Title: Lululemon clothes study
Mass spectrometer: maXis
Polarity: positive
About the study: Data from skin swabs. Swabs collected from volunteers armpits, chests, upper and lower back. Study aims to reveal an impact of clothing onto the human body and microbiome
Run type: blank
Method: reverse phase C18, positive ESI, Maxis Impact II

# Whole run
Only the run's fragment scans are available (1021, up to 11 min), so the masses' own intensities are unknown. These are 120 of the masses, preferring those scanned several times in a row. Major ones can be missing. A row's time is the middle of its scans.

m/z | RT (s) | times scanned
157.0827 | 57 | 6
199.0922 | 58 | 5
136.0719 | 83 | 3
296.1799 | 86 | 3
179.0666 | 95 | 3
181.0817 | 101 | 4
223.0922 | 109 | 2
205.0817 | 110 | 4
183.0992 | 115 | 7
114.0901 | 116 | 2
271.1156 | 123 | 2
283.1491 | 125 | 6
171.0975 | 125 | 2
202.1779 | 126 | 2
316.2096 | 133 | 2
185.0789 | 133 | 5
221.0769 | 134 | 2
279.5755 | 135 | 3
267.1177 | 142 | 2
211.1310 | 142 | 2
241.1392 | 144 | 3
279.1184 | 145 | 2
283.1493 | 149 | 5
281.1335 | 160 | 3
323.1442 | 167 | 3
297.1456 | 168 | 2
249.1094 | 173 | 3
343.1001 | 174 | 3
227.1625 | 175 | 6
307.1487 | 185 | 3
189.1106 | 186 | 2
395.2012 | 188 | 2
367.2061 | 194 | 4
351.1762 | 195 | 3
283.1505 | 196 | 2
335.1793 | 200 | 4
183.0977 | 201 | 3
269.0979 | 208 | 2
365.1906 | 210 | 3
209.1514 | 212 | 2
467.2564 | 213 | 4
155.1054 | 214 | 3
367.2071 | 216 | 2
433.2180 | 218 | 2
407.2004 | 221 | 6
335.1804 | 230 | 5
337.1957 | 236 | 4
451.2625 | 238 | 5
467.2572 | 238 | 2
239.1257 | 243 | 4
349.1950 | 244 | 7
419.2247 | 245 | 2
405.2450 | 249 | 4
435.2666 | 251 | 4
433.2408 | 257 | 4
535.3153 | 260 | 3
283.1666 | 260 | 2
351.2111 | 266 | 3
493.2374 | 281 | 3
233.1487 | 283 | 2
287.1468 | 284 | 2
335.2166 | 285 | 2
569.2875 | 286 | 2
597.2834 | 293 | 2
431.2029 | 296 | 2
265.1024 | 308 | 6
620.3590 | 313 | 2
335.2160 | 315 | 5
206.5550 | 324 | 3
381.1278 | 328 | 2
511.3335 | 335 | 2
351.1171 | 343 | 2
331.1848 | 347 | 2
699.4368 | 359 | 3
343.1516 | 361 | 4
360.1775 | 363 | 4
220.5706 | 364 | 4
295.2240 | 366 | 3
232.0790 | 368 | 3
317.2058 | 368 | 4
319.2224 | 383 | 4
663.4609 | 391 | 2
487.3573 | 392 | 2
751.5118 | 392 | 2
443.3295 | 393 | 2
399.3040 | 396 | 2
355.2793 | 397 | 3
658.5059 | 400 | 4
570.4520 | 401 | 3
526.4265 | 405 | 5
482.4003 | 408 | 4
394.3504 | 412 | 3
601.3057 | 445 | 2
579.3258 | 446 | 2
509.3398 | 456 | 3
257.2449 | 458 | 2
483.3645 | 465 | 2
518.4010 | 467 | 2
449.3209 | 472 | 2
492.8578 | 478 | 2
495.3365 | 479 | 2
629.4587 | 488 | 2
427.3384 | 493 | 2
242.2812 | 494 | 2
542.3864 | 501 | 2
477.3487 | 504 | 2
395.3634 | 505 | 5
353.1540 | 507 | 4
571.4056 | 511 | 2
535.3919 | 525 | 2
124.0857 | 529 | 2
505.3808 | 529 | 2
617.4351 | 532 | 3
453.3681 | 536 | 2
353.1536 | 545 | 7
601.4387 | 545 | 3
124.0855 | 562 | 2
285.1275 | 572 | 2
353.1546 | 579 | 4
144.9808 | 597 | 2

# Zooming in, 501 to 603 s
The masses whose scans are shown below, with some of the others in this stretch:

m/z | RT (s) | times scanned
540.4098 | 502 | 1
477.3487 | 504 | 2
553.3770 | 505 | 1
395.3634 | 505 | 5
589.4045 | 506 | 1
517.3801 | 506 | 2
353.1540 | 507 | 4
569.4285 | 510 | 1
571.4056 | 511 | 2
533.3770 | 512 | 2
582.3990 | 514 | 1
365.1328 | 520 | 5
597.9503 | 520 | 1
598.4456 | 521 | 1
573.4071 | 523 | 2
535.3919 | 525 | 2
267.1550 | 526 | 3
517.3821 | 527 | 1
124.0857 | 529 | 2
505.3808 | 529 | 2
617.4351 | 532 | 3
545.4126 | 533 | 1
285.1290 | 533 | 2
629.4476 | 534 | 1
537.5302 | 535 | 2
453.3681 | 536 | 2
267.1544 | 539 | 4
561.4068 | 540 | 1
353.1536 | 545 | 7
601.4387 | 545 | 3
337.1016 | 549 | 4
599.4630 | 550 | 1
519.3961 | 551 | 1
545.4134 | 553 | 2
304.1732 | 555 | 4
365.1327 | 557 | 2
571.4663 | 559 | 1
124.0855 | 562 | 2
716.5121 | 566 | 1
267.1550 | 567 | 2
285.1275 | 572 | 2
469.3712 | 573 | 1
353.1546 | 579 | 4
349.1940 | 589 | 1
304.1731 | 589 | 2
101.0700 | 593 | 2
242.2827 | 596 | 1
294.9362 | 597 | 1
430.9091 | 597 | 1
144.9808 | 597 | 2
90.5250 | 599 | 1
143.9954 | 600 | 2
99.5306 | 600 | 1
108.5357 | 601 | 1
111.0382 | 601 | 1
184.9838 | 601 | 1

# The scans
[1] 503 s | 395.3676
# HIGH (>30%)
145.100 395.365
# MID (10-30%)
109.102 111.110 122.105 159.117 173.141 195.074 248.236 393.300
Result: Tentative composition C29H47+. This scan alone may not settle the call. Much of the strong signal is not assigned to this ion.

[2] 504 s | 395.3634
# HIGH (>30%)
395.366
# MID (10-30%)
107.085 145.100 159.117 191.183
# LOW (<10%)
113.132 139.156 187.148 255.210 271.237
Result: Tentative composition C29H47+. This scan alone may not settle the call. (p = 0.78).
Chance of each structure for C29H46 [M+H]+: CCC(C=CC(C)C1CCC2C3CC=C4CC=CCC4(C)C3CCC12C)C(C)C: 9%; CCC(C=CC(C)C1CCC2C3C=CC45CC4CCC5(C)C3CCC12C)C(C)C: 7%; CCC(C=CC(C)C1CCC2C3CC=C4C=CCCC4(C)C3CCC12C)C(C)C: 6%; CC=C(CCC(C)C1CCC2C3CC=C4C=CCCC4(C)C3CCC12C)C(C)C: 3%; none of these: 75%
Fragment ions: 395.366 C29H47+ (precursor); 255.210 C19H27+; 187.148 C14H19+; 159.117 C12H15+; 145.100 C11H13+; 113.132 C8H17+; 107.085 C8H11+

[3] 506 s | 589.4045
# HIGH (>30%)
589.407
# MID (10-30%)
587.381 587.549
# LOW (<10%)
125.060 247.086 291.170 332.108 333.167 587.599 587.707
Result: Not annotated.

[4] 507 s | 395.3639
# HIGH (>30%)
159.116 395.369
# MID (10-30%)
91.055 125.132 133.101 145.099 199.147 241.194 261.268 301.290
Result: Tentative composition C29H47+. This scan alone may not settle the call.

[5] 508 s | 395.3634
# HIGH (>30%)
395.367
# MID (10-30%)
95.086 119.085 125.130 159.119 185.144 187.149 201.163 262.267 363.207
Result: Tentative composition C29H47+. This scan alone may not settle the call.

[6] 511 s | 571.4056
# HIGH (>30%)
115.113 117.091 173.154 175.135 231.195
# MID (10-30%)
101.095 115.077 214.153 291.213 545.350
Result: By mass alone: 115.077 C6H11O2+.

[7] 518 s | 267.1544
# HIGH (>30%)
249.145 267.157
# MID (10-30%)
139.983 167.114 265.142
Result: The ion is C13H24NaO4+. This scan alone may not settle the call.

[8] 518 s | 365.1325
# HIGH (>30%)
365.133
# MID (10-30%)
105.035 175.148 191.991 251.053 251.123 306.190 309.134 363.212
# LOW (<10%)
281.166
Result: Candidate ion formulas, none certain: C17H21N2O7+ 0.22; C21H21N2O2S+ 0.15.

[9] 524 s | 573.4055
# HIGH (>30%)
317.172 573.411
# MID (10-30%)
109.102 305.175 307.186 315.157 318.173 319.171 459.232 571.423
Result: By mass alone: 109.102 C8H13+.

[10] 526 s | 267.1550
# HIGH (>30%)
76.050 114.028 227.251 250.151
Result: Ion C13H24NaO4+, likely [M+Na]+ of C13H24O4; structure open. This scan alone may not settle the call. (p = 0.78).
Chance of each structure for C13H24O4 [M+Na]+: Brassylic acid, O=C(O)CCCCCCCCCCCC(=O)O: 33%; 7-Megastigmene-3,5,6,9-tetraol, CC(O)C=CC1(O)C(C)(C)CC(O)CC1(C)O: 3%; none of these: 64%

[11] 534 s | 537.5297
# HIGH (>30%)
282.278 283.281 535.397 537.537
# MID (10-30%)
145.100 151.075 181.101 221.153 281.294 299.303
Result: The ion is C34H69N2O2+. This scan alone may not settle the call.

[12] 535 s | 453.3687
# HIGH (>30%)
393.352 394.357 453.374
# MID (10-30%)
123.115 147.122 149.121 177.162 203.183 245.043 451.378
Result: Tentative composition C31H49O2+. This scan alone may not settle the call. Much of the strong signal is not assigned to this ion.

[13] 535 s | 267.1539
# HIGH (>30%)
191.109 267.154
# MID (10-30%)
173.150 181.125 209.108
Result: Tentative composition C13H24NaO4+. This scan alone may not settle the call.

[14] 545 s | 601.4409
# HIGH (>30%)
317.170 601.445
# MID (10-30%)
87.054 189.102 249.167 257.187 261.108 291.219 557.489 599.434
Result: By mass alone: 87.054 C3H7N2O+.

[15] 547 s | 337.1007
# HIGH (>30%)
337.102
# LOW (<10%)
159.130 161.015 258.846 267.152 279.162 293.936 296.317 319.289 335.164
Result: Tentative composition C18H18NaO5+. This ion alone may not settle the call.

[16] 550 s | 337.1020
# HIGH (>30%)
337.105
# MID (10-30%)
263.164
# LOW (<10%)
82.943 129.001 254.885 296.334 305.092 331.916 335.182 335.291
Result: Tentative composition C18H18NaO5+. This ion alone may not settle the call.

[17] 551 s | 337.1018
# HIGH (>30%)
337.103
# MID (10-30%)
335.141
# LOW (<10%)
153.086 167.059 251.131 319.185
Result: Tentative composition C18H18NaO5+. This ion alone may not settle the call.

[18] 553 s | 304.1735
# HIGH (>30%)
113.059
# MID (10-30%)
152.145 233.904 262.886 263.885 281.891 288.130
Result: Tentative composition C14H26NO6+. (p = 0.34).
Fragment ions: 152.145 C10H18N+; 113.059 C6H9O2+

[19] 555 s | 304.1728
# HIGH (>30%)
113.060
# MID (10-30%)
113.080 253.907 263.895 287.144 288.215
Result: Tentative composition C14H26NO6+. This scan alone may not settle the call. (p = 0.60).
Chance of each structure for C14H22O6 [M+NH4]+: C=C(C)C(=O)OCCOCCOCCOC(=O)C(=C)C: 27%; none of these: 73%
Fragment ions: 113.060 C6H9O2+

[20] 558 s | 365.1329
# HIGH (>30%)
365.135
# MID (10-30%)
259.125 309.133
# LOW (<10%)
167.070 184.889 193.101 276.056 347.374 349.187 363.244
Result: Tentative composition C20H22NaO5+. This ion alone may not settle the call.

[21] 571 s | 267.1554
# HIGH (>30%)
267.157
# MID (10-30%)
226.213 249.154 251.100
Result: Tentative composition C15H23O4+. This scan alone may not settle the call.

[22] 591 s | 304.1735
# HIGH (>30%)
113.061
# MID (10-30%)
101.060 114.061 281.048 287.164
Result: Ion C14H26NO6+, likely [M+NH4]+ of C14H22O6; structure open. This scan alone may not settle the call. (p = 0.73).
Chance of each structure for C14H22O6 [M+NH4]+: C=C(C)C(=O)OCCOCCOCCOC(=O)C(=C)C: 36%; CC=CC(=O)OCCOCCOCCOC(=O)C=CC: 3%; none of these: 61%
Fragment ions: 113.061 C6H9O2+; 101.060 C5H9O2+

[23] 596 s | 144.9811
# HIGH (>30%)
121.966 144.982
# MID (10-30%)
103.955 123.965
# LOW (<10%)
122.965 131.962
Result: Likely inorganic or metal-containing ion. (p = 0.80)

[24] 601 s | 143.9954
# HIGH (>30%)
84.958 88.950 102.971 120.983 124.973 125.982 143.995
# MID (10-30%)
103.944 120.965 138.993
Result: Likely inorganic or metal-containing ion. (p = 0.80)

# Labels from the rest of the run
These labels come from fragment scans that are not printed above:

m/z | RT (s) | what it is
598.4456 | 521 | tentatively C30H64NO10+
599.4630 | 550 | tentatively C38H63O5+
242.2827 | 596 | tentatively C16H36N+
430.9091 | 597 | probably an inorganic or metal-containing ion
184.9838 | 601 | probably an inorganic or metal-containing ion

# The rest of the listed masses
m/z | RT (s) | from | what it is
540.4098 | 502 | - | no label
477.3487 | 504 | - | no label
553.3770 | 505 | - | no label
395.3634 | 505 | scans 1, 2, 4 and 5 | tentatively C29H47+ (the spectrum may be mixed)
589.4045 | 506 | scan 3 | no label
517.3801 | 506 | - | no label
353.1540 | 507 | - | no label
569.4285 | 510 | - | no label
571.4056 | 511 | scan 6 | no label
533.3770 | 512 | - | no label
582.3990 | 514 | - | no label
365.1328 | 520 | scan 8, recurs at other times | no label (perhaps background, or a peak's tail)
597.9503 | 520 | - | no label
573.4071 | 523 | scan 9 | no label
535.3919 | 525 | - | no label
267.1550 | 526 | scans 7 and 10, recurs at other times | probably C13H24O4 [M+Na]+ (perhaps background, or a peak's tail)
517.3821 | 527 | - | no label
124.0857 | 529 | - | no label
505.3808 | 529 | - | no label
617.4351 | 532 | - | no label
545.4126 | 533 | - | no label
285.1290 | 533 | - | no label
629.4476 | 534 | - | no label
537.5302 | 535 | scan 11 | probably C34H69N2O2+
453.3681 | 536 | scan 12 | tentatively C31H49O2+ (the spectrum may be mixed)
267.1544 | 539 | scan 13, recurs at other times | tentatively C13H24NaO4+ (perhaps background, or a peak's tail)
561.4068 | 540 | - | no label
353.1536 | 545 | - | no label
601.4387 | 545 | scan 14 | no label
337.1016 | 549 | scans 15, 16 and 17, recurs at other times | tentatively C18H18NaO5+ (perhaps background, or a peak's tail)
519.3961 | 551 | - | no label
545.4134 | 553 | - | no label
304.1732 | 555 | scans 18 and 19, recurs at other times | tentatively C14H26NO6+ (perhaps background, or a peak's tail)
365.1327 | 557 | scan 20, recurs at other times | tentatively C20H22NaO5+ (perhaps background, or a peak's tail)
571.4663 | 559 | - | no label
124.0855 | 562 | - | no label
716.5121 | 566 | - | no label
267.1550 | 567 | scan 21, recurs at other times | tentatively C15H23O4+ (perhaps background, or a peak's tail)
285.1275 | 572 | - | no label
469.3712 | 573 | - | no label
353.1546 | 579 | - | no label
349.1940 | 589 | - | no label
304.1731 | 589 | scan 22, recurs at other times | probably C14H22O6 [M+NH4]+ (perhaps background, or a peak's tail)
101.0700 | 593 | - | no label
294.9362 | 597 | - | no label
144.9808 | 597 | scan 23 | probably an inorganic or metal-containing ion
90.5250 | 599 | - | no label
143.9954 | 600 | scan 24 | probably an inorganic or metal-containing ion
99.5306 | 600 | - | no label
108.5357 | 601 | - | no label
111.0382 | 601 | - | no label